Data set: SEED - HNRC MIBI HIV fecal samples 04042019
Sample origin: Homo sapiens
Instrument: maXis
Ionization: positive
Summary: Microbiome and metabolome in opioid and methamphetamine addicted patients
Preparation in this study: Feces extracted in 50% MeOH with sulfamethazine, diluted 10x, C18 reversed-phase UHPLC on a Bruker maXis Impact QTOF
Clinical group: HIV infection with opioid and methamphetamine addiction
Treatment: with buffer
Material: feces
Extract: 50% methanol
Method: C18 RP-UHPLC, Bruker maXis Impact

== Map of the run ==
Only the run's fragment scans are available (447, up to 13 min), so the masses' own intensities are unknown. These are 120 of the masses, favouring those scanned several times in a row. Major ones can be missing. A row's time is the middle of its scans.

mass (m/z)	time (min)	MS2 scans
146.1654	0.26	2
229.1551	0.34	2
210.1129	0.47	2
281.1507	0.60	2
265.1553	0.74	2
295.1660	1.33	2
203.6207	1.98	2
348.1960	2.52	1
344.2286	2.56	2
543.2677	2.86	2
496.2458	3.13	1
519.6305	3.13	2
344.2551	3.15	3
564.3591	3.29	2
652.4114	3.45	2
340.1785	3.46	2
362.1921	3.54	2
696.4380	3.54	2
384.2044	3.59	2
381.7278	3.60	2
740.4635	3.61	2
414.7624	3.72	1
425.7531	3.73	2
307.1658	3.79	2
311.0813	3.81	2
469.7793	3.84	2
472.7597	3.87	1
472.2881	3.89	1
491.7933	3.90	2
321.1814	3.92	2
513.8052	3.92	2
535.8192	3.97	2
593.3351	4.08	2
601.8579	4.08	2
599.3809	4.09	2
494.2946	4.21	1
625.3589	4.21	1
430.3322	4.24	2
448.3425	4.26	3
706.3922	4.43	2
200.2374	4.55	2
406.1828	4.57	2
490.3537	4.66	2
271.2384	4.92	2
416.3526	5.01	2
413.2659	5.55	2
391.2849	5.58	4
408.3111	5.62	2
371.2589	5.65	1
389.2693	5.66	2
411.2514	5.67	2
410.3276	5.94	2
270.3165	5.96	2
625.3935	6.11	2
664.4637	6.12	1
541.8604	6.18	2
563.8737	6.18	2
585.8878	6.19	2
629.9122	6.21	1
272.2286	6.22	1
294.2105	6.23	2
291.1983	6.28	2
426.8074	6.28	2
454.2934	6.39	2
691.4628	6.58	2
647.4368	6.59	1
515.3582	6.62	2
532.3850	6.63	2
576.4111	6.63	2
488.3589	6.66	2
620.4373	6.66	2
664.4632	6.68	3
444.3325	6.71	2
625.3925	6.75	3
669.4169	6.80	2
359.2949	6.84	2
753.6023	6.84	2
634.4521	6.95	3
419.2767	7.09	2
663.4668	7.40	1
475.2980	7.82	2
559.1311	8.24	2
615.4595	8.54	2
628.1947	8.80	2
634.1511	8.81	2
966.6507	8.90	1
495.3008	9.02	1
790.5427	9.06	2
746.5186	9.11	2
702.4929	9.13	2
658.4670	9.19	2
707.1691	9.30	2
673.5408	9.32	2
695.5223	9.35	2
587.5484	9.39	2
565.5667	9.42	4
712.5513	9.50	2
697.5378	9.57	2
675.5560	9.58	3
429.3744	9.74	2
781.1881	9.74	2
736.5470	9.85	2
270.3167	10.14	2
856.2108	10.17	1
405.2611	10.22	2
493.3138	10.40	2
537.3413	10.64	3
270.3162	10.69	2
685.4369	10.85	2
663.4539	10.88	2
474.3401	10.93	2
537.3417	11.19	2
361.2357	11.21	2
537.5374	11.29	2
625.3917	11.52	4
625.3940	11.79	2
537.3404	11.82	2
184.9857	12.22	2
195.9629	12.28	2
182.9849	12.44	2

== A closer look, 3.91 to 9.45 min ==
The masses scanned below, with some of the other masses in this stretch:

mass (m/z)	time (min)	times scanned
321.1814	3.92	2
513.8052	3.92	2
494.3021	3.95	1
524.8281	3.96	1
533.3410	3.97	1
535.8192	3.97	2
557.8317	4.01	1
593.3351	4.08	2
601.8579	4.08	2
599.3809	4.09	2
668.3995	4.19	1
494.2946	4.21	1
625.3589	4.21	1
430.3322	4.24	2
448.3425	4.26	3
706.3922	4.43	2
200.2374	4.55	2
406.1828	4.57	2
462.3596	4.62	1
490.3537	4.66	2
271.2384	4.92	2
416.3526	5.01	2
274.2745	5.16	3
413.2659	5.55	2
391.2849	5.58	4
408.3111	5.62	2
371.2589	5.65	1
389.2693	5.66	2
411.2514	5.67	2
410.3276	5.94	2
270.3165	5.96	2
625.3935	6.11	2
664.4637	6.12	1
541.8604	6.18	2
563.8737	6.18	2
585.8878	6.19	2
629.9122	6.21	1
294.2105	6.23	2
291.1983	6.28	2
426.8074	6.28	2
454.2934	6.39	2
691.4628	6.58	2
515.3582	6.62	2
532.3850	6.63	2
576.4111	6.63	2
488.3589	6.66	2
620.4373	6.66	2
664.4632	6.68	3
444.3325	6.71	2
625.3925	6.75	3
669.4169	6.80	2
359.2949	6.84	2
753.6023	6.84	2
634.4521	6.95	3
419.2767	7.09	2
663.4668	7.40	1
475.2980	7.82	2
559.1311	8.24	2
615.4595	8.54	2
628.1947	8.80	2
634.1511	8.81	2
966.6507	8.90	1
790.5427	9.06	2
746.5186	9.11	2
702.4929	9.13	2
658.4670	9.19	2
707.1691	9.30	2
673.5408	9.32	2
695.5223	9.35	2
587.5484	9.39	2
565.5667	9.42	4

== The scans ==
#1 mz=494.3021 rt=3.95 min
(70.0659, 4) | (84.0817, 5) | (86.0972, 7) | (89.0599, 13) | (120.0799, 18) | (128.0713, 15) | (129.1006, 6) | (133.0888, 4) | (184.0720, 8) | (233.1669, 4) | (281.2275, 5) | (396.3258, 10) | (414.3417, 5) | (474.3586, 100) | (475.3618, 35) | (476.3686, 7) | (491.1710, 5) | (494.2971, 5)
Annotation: Small ions: 128.0713 C6H10NO2+, 89.0599 C4H9O2+, 86.0972 C5H12N+.

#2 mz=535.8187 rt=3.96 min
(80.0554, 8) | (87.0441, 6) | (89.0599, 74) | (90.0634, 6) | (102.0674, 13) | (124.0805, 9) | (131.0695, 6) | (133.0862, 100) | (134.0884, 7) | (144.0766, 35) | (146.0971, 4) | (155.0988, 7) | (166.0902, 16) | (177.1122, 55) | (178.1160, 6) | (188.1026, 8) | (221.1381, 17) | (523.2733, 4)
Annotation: Small ions: 144.0766 C5H10N3O2+, 133.0862 C6H13O3+, 89.0599 C4H9O2+, 87.0441 C4H7O2+. Possible markers: 133.0862 (polyethylene glycol unit), 89.0599 (polyethylene glycol unit).

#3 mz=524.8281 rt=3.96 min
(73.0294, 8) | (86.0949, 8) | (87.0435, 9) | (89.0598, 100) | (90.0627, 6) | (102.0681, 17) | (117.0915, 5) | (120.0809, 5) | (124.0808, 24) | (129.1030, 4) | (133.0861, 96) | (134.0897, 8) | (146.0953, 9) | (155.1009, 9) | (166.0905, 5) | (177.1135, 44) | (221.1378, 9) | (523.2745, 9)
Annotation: Small ions: 133.0861 C6H13O3+, 120.0809 C8H10N+, 89.0598 C4H9O2+. Possible markers: 133.0861 (polyethylene glycol unit), 89.0598 (polyethylene glycol unit).

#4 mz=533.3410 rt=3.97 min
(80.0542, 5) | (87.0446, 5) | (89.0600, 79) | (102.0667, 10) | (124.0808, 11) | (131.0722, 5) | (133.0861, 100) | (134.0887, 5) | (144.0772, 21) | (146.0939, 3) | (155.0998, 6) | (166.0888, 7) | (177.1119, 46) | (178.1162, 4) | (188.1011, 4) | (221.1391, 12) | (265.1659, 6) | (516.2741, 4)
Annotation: Small ions: 144.0772 C5H10N3O2+, 133.0861 C6H13O3+, 102.0667 C3H8N3O+, 89.0600 C4H9O2+. Possible markers: 133.0861 (polyethylene glycol unit), 89.0600 (polyethylene glycol unit).

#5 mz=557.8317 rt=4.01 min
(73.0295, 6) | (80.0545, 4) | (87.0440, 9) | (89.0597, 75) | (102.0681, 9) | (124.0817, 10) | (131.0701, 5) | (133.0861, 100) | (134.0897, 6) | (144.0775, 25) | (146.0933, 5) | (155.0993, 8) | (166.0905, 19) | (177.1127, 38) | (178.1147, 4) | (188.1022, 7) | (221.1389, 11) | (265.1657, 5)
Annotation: Small ions: 133.0861 C6H13O3+, 89.0597 C4H9O2+, 87.0440 C4H7O2+. Possible markers: 133.0861 (polyethylene glycol unit), 89.0597 (polyethylene glycol unit).

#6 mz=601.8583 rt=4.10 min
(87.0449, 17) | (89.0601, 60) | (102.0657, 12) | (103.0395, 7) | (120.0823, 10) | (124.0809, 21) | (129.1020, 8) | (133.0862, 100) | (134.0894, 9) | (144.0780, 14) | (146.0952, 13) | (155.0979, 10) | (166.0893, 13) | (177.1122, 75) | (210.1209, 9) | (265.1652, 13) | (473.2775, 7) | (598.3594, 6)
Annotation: Small ions: 133.0862 C6H13O3+, 103.0395 C4H7O3+, 102.0657 C3H8N3O+, 89.0601 C4H9O2+. Possible markers: 133.0862 (polyethylene glycol unit), 89.0601 (polyethylene glycol unit).

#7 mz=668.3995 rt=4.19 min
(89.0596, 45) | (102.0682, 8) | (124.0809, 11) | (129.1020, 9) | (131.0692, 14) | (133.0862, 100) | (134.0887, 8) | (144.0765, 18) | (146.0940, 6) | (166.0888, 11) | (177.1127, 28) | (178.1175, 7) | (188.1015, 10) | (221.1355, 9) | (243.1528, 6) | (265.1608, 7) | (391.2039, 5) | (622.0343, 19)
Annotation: Small ions: 144.0765 C5H10N3O2+, 133.0862 C6H13O3+, 89.0596 C4H9O2+. Possible markers: 133.0862 (polyethylene glycol unit), 89.0596 (polyethylene glycol unit).

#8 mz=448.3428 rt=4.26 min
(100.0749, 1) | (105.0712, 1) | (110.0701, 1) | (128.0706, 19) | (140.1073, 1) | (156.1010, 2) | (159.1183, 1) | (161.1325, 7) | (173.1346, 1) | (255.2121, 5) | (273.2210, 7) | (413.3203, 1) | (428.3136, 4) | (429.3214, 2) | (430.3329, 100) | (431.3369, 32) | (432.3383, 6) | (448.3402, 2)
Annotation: The ion is C27H46NO4+. Confidence 1.00. Likely class: Steroids and steroid derivatives.
Peak formulas, by exact mass: 448.3402 precursor; 430.3329 C27H44NO3+ (H2O lost); 273.2210 C19H29O+; 255.2121 C19H27+; 161.1325 C12H17+; 128.0706 C6H10NO2+

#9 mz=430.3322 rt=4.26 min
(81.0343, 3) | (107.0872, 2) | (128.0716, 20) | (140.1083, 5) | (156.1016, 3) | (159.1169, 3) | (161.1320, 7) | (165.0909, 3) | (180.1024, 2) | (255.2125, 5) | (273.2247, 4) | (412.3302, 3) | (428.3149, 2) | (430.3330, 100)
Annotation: Ion C27H44NO3+, likely [M+H]+ of C27H43NO3; structure open. Confidence 0.84.
Peak formulas, by exact mass: 430.3330 precursor; 180.1024 C10H14NO2+; 165.0909 C10H13O2+; 161.1320 C12H17+; 159.1169 C12H15+; 156.1016 C8H14NO2+; 128.0716 C6H10NO2+; 81.0343 C5H5O+

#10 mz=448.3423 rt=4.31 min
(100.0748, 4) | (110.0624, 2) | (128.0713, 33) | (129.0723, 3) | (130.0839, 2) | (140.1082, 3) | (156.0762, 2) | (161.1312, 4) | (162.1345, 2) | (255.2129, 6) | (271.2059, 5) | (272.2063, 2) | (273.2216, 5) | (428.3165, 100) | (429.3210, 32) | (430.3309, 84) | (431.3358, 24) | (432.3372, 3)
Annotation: The ion is C27H46NO4+.

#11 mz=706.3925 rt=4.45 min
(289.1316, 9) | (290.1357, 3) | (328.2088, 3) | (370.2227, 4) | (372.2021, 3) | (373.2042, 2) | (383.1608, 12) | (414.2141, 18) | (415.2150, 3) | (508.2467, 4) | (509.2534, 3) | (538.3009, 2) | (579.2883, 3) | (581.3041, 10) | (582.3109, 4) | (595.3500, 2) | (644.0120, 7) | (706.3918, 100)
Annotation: Unassigned.

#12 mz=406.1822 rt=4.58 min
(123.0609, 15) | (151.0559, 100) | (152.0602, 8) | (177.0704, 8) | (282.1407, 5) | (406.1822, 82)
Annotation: The ion is C22H26F2NO4+. Confidence 0.91. Likely class: Benzopyrans.

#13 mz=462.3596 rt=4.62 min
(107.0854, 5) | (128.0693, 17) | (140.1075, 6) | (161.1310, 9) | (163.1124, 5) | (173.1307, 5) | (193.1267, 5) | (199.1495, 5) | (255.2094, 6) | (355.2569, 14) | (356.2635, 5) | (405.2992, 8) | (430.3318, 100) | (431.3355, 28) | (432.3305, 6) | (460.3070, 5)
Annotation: Tentative formulas, best first: C28H48NO4+ 0.35. Small ions: 163.1124 C11H15O+, 140.1075 C8H14NO+, 107.0854 C8H11+.

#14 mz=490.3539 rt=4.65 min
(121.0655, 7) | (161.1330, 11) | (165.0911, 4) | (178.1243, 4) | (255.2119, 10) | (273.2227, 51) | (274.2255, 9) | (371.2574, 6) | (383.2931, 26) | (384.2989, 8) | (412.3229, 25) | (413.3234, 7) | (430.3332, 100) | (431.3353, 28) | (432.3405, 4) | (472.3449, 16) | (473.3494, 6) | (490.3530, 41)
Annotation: Ion C29H48NO5+, likely [M+H]+ of C29H47NO5; structure open. Confidence 0.90. Likely class: Steroids and steroid derivatives.
Chance of each structure for C29H47NO5 [M+H]+: 0.17 CC(=O)OC1CC(CO)CNC12OC1CC3C4CCC5CC(O)CCC5(C)C4CCC3(C)C1C2C (in silico); 0.83 something else
Peak formulas, by exact mass: 490.3530 precursor; 430.3332 C27H44NO3+ (C2H4O2 lost); 412.3229 C27H42NO2+ (C2H6O3 lost); 371.2574 C24H35O3+; 273.2227 C19H29O+; 255.2119 C19H27+; 165.0911 C10H13O2+; 161.1330 C12H17+; 121.0655 C8H9O+

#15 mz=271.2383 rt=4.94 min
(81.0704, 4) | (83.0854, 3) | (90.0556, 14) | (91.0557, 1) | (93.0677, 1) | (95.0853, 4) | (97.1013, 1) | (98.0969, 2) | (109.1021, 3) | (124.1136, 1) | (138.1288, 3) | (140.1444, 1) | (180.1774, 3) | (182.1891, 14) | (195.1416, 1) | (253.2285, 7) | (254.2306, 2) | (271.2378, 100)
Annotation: Ion formula probably C15H31N2O2+. Confidence 0.69.
Peak formulas, by exact mass: 271.2378 precursor; 253.2285 C15H29N2O+ (H2O lost); 140.1444 C9H18N+; 138.1288 C9H16N+; 109.1021 C8H13+; 98.0969 C6H12N+; 97.1013 C7H13+; 95.0853 C7H11+; 90.0556 C3H8NO2+; 83.0854 C6H11+; 81.0704 C6H9+

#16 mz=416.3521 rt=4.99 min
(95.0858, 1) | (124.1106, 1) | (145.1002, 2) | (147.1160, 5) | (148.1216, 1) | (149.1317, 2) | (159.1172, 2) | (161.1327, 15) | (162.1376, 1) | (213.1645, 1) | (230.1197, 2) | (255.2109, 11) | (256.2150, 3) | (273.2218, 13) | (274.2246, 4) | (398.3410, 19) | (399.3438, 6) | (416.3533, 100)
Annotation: Likely Tomatidine, CC1CCC2(NC1)OC1CC3C4CCC5CC(O)CCC5(C)C4CCC3(C)C1C2C (C27H45NO2, [M+H]+). Confidence 0.89.
Chance of each structure for C27H45NO2 [M+H]+: 0.89 Tomatidine, CC1CCC2(NC1)OC1CC3C4CCC5CC(O)CCC5(C)C4CCC3(C)C1C2C; 0.11 something else
Peak formulas, by exact mass: 416.3533 precursor; 398.3410 C27H44NO+ (H2O lost); 273.2218 C19H29O+; 255.2109 C19H27+; 213.1645 C16H21+; 161.1327 C12H17+; 159.1172 C12H15+; 149.1317 C11H17+; 147.1160 C11H15+; 95.0858 C7H11+

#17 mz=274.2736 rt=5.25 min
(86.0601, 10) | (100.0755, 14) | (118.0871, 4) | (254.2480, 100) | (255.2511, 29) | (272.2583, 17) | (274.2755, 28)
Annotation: The ion is C16H36NO2+.

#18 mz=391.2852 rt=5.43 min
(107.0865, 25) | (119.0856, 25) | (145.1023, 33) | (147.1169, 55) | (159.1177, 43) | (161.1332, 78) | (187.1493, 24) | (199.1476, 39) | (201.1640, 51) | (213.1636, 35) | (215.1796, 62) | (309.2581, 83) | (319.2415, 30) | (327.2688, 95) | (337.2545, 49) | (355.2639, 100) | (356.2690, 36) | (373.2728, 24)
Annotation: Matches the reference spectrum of 12-Ketolithocholic acid. Formula C24H38O4, ion [M+H]+, structure CC(CCC(=O)O)C1CCC2C3CCC4CC(O)CCC4(C)C3CC(=O)C12C. Compound class: Lipids and lipid-like molecules / Steroids and steroid derivatives.
Peak formulas, by exact mass: 373.2728 C24H37O3+ (H2O lost); 355.2639 C24H35O2+ (2 H2O lost); 337.2545 C24H33O+ (3 H2O lost); 327.2688 C23H35O+ (CH2O2 + H2O lost); 319.2415 C24H31+; 309.2581 C23H33+; 215.1796 C16H23+; 213.1636 C16H21+; 201.1640 C15H21+; 199.1476 C15H19+; 187.1493 C14H19+; 161.1332 C12H17+; 159.1177 C12H15+; 147.1169 C11H15+; 145.1023 C11H13+; 119.0856 C9H11+; 107.0865 C8H11+

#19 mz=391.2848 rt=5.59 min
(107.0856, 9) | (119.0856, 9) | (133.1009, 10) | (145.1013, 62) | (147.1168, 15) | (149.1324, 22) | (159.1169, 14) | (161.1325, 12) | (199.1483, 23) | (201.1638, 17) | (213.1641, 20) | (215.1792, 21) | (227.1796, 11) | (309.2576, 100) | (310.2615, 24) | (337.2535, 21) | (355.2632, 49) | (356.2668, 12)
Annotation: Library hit: 12-Ketolithocholic acid; C24H38O4; [M+H]+; CC(CCC(=O)O)C1CCC2C3CCC4CC(O)CCC4(C)C3CC(=O)C12C. Belongs to Lipids and lipid-like molecules > Steroids and steroid derivatives.
Peak formulas, by exact mass: 355.2632 C24H35O2+ (2 H2O lost); 337.2535 C24H33O+ (3 H2O lost); 309.2576 C23H33+; 227.1796 C17H23+; 215.1792 C16H23+; 213.1641 C16H21+; 201.1638 C15H21+; 199.1483 C15H19+; 161.1325 C12H17+; 159.1169 C12H15+; 149.1324 C11H17+; 147.1168 C11H15+; 145.1013 C11H13+; 133.1009 C10H13+; 119.0856 C9H11+; 107.0856 C8H11+

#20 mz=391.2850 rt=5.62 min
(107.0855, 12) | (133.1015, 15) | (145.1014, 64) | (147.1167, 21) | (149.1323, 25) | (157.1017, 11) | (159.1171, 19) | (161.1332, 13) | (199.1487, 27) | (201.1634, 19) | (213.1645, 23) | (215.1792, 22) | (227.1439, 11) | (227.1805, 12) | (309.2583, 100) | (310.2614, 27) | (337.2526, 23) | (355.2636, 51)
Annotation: [M+H]+ of 12-Ketolithocholic acid (C24H38O4); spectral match. CC(CCC(=O)O)C1CCC2C3CCC4CC(O)CCC4(C)C3CC(=O)C12C. (Lipids and lipid-like molecules / Steroids and steroid derivatives).
Peak formulas, by exact mass: 355.2636 C24H35O2+ (2 H2O lost); 337.2526 C24H33O+ (3 H2O lost); 309.2583 C23H33+; 227.1805 C17H23+; 215.1792 C16H23+; 213.1645 C16H21+; 201.1634 C15H21+; 199.1487 C15H19+; 161.1332 C12H17+; 159.1171 C12H15+; 157.1017 C12H13+; 149.1323 C11H17+; 147.1167 C11H15+; 145.1014 C11H13+; 133.1015 C10H13+; 107.0855 C8H11+

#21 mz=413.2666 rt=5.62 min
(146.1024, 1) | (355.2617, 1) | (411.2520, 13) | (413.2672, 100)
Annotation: Elutes with scan 18, and the two masses fit one molecule, C24H38O4, as [M+H]+ there and [M+Na]+ here. The ion is then C24H38NaO4+.

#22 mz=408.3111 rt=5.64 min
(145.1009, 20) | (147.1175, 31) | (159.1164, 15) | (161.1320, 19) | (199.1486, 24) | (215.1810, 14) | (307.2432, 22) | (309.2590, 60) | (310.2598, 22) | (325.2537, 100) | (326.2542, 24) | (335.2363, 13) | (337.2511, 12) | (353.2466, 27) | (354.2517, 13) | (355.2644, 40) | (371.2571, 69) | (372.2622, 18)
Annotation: This mass peaks at the same time as that of scan 18, and together they fit one molecule, C24H38O4, as [M+H]+ there and [M+NH4]+ here. [M+NH4]+ of C24H38O4; probably 12-Ketolithocholic acid, CC(CCC(=O)O)C1CCC2C3CCC4CC(O)CCC4(C)C3CC(=O)C12C or a near isomer. Confidence 0.86. Likely class: Steroids and steroid derivatives.
Chance of each structure for C24H38O4 [M+NH4]+: 0.39 12-Ketolithocholic acid, CC(CCC(=O)O)C1CCC2C3CCC4CC(O)CCC4(C)C3CC(=O)C12C; 0.08 7alpha-hydroxy-3-oxo-5beta-cholan-24-oate, CC(CCC(=O)O)C1CCC2C3C(O)CC4CC(=O)CCC4(C)C3CCC12C; 0.05 7beta-Hydroxy-12-oxo-5beta-cholan-24-oic Acid, CC(CCC(=O)O)C1CCC2C3C(O)CC4CCCCC4(C)C3CC(=O)C12C; 0.03 CC(CCC(=O)O)C1CCC2C3CC(=O)C4CC(O)CCC4(C)C3CCC12C; 0.45 something else
Peak formulas, by exact mass: 355.2644 C24H35O2+ (2 H2O + NH3 lost); 325.2537 C23H33O+; 309.2590 C23H33+; 307.2432 C23H31+; 199.1486 C15H19+; 161.1320 C12H17+; 159.1164 C12H15+; 147.1175 C11H15+; 145.1009 C11H13+

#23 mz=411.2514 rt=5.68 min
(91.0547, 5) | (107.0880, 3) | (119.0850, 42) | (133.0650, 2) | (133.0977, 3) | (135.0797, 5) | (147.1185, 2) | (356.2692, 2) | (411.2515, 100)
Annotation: Ion formula probably C24H36NaO4+. This scan alone may not settle the call. Confidence 0.88.
Peak formulas, by exact mass: 411.2515 precursor; 135.0797 C9H11O+; 133.0650 C9H9O+; 119.0850 C9H11+; 91.0547 C7H7+

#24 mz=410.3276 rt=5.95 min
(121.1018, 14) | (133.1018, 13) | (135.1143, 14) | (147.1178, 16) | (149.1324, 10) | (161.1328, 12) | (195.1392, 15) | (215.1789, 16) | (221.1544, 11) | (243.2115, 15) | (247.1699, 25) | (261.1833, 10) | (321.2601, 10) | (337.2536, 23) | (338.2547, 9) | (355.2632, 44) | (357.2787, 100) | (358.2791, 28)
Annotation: [M+NH4]+ of C24H40O4; probably Deoxycholic acid, CC(CCC(=O)O)C1CCC2C3CCC4CC(O)CCC4(C)C3CC(O)C12C or a near isomer. Confidence 0.88. Likely class: Steroids and steroid derivatives.
Chance of each structure for C24H40O4 [M+NH4]+: 0.14 Deoxycholic acid, CC(CCC(=O)O)C1CCC2C3CCC4CC(O)CCC4(C)C3CC(O)C12C; 0.11 Hyodeoxycholic acid, CC(CCC(=O)O)C1CCC2C3CC(O)C4CC(O)CCC4(C)C3CCC12C; 0.07 ChenoDeoxyCholic acid, CC(CCC(=O)O)C1CCC2C3C(O)CC4CC(O)CCC4(C)C3CCC12C; 0.06 CC1CCC2(C)C(C1)CC(O)C1C3CCC(C(C)CCC(=O)O)C3C(O)CC12; 0.04 CC(CCC(=O)O)C1CCC2C3CCC4CC(O)CCC4(C)C3C(O)CC12C; 0.58 something else
Peak formulas, by exact mass: 357.2787 C24H37O2+ (2 H2O + NH3 lost); 221.1544 C14H21O2+; 215.1789 C16H23+; 195.1392 C12H19O2+; 161.1328 C12H17+; 149.1324 C11H17+; 147.1178 C11H15+; 133.1018 C10H13+; 121.1018 C9H13+

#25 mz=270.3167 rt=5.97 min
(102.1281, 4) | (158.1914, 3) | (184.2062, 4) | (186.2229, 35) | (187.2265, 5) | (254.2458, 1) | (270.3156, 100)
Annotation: The ion is C18H40N+. This scan alone may not settle the call. Confidence 0.92.
Peak formulas, by exact mass: 270.3156 precursor; 186.2229 C12H28N+ (C6H12 lost); 184.2062 C12H26N+ (C6H14 lost); 158.1914 C10H24N+; 102.1281 C6H16N+

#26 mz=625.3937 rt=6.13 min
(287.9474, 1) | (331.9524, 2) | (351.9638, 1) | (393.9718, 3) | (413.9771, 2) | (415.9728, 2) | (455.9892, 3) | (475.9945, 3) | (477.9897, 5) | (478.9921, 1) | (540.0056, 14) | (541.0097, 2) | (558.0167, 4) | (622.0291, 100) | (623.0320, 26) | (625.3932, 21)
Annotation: Ion formula probably C34H57O10+. The call may need more than this one scan. Much of the strong signal is not assigned to this ion.

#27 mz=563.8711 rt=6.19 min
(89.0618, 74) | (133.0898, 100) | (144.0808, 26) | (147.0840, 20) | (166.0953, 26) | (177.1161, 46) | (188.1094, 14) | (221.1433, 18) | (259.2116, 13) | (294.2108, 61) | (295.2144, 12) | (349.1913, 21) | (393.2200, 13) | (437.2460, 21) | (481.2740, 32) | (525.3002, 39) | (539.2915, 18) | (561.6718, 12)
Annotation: Small ions: 144.0808 C10H10N+.

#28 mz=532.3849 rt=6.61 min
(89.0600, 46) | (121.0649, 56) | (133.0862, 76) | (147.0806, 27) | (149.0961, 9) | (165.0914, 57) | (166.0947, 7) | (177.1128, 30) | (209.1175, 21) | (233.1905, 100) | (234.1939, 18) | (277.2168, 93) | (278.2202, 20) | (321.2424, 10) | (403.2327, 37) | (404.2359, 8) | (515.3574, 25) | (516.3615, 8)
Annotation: Likely CC(C)(C)CC(C)(C)c1ccc(OCCOCCOCCOCCOCCOCCOCCO)cc1 (C28H50O8, [M+NH4]+). Confidence 0.76. Likely class: Benzene and substituted derivatives.
Chance of each structure for C28H50O8 [M+NH4]+: 0.76 CC(C)(C)CC(C)(C)c1ccc(OCCOCCOCCOCCOCCOCCOCCO)cc1; 0.24 something else
Peak formulas, by exact mass: 515.3574 C28H51O8+ (NH3 lost); 403.2327 C20H35O8+ (piece *c1ccc(OCCOCCOCCOCCOCCOCCOCCO)cc1); 277.2168 C18H29O2+ (piece *CCOCCOc1ccc(C(C)(C)CC(C)(C)C)cc1); 233.1905 C16H25O+ (piece *CCOc1ccc(C(C)(C)CC(C)(C)C)cc1); 209.1175 C12H17O3+; 165.0914 C10H13O2+; 149.0961 C10H13O+; 147.0806 C10H11O+; 121.0649 C8H9O+

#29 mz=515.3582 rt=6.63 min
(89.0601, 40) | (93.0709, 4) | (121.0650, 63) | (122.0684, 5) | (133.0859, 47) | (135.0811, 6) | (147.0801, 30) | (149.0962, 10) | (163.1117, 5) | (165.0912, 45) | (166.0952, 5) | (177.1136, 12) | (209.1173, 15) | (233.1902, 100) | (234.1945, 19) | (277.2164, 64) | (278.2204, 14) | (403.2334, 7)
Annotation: Comes out with scan 28, and the two masses fit one molecule, C28H50O8, as [M+NH4]+ there and [M+H]+ here. [M+H]+ of C28H50O8; best candidate, uncertain: CC(C)(C)CC(C)(C)c1ccc(OCCOCCOCCOCCOCCOCCOCCO)cc1. Confidence 0.65. Likely class: Benzene and substituted derivatives.
Chance of each structure for C28H50O8 [M+H]+: 0.65 CC(C)(C)CC(C)(C)c1ccc(OCCOCCOCCOCCOCCOCCOCCO)cc1; 0.03 CCCCCCCCc1ccc(OCCOCCOCCOCCOCCOCCOCCO)cc1; 0.32 something else
Peak formulas, by exact mass: 403.2334 C20H35O8+; 277.2164 C18H29O2+; 233.1902 C16H25O+; 209.1173 C12H17O3+; 165.0912 C10H13O2+; 163.1117 C11H15O+; 149.0962 C10H13O+; 147.0801 C10H11O+; 135.0811 C9H11O+; 121.0650 C8H9O+; 93.0709 C7H9+

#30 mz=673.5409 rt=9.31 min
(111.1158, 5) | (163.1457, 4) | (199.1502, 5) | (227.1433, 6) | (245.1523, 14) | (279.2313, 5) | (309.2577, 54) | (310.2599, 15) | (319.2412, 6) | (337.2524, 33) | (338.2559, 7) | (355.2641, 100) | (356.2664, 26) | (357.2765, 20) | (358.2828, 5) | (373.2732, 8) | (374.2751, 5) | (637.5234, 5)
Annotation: The ion is C42H73O6+. This scan alone may not settle the call. Confidence 0.92.
Peak formulas, by exact mass: 373.2732 C24H37O3+; 355.2641 C24H35O2+; 337.2524 C24H33O+; 309.2577 C23H33+; 279.2313 C18H31O2+; 227.1433 C16H19O+

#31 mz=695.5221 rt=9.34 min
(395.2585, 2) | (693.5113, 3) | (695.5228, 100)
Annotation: Ion formula probably C42H72NaO6+. This scan alone may not settle the call.

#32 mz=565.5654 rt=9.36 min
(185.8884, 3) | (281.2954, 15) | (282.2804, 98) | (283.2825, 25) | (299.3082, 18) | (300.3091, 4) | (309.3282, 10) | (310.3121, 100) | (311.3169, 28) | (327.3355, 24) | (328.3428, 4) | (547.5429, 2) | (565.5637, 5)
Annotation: [M+H]+ of C36H72N2O2; probably N-[2-(hexadecanoylamino)ethyl]octadecanamide, CCCCCCCCCCCCCCCCCC(=O)NCCNC(=O)CCCCCCCCCCCCCCC or a near isomer. Confidence 0.73. Likely class: Fatty Acyls.
Peak formulas, by exact mass: 565.5637 precursor; 310.3121 C20H40NO+; 282.2804 C18H36NO+; 281.2954 C18H37N2+

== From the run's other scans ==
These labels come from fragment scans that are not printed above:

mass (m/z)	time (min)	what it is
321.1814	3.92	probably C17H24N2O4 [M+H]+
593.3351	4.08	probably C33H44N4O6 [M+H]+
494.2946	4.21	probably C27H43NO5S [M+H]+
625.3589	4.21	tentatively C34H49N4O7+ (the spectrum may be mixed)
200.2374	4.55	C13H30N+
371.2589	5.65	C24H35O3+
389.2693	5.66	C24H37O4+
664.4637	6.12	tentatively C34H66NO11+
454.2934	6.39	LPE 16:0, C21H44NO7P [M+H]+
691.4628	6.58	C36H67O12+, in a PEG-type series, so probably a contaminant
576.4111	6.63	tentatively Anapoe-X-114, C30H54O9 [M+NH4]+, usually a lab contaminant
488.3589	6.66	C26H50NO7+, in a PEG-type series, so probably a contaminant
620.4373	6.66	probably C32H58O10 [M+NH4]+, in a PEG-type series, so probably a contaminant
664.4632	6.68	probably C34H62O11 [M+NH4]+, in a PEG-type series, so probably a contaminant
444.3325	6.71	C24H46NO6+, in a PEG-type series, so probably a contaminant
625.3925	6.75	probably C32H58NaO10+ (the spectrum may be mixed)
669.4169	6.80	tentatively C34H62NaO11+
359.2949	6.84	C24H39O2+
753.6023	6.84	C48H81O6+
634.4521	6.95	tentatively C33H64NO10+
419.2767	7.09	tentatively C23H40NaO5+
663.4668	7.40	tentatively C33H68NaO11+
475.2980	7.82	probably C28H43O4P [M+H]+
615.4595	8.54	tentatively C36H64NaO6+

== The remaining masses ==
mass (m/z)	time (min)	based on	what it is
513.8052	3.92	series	probably an ethoxylated polymer, in a series 44.026 Da apart in neutral mass
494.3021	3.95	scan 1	unlabelled
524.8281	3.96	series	probably an ethoxylated polymer, in a series 44.026 Da apart in neutral mass
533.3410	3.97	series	probably an ethoxylated polymer, in a series 44.026 Da apart in neutral mass
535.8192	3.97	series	probably an ethoxylated polymer, in a series 44.026 Da apart in neutral mass
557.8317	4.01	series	probably an ethoxylated polymer, in a series 44.026 Da apart in neutral mass
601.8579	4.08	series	probably an ethoxylated polymer, in a series 44.026 Da apart in neutral mass
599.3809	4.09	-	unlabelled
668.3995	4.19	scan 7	unlabelled
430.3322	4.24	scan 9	probably C27H43NO3 [M+H]+
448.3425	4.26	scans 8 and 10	C27H46NO4+
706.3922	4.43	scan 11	unlabelled
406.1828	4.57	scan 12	C22H26F2NO4+
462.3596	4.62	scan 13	unlabelled
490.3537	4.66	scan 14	probably C29H47NO5 [M+H]+
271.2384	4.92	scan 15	tentatively C15H31N2O2+
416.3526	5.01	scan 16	likely Tomatidine, C27H45NO2 [M+H]+
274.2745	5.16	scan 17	probably C16H36NO2+
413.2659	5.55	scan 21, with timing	probably [M+Na]+ of the molecule that gives 391.2849 (putatively 12-Ketolithocholic acid)
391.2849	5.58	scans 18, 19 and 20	putatively 12-Ketolithocholic acid, C24H38O4 [M+H]+
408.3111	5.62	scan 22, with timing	probably [M+NH4]+ of the molecule that gives 391.2849 (putatively 12-Ketolithocholic acid)
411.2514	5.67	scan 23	tentatively C24H36NaO4+
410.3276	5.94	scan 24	likely Deoxycholic acid or an isomer, C24H40O4 [M+NH4]+
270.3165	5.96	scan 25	probably C18H40N+
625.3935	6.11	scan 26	tentatively C34H57O10+ (the spectrum may be mixed)
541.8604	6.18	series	probably an ethoxylated polymer, in a series 44.026 Da apart in neutral mass
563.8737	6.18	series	probably an ethoxylated polymer, in a series 44.026 Da apart in neutral mass
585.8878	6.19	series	probably an ethoxylated polymer, in a series 44.026 Da apart in neutral mass
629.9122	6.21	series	probably an ethoxylated polymer, in a series 44.026 Da apart in neutral mass
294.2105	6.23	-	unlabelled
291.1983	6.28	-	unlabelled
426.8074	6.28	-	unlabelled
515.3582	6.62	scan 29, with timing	probably [M+H]+ of the molecule that gives 532.3850 (C28H50O8), usually a lab contaminant
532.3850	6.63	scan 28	likely CC(C)(C)CC(C)(C)c1ccc(OCCOCCOCCOCCOCCOCCOCCO)cc1, C28H50O8 [M+NH4]+, usually a lab contaminant
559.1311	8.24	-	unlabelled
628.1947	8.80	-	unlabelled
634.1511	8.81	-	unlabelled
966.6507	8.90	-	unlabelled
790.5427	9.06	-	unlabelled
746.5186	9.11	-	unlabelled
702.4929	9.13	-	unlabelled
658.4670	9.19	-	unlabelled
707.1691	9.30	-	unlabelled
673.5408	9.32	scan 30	probably C42H73O6+
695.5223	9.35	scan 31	tentatively C42H72NaO6+
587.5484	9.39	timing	probably [M+Na]+ of the molecule that gives 565.5667 (likely N-[2-(hexadecanoylamino)ethyl]octadecanamide or an isomer), usually a lab contaminant
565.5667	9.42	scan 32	likely N-[2-(hexadecanoylamino)ethyl]octadecanamide or an isomer, C36H72N2O2 [M+H]+, usually a lab contaminant

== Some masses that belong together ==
- At 5.58 min, 3 masses probably come from one molecule, putatively 12-Ketolithocholic acid (C24H38O4): 391.2849 [M+H]+, 413.2659 [M+Na]+ and 408.3111 [M+NH4]+.
- At 6.63 min, 2 masses probably come from one molecule, likely CC(C)(C)CC(C)(C)c1ccc(OCCOCCOCCOCCOCCOCCOCCO)cc1 (C28H50O8), usually a lab contaminant: 532.3850 [M+NH4]+ and 515.3582 [M+H]+.
- At 9.42 min, 2 masses probably come from one molecule, likely N-[2-(hexadecanoylamino)ethyl]octadecanamide or an isomer (C36H72N2O2), usually a lab contaminant: 565.5667 [M+H]+ and 587.5484 [M+Na]+.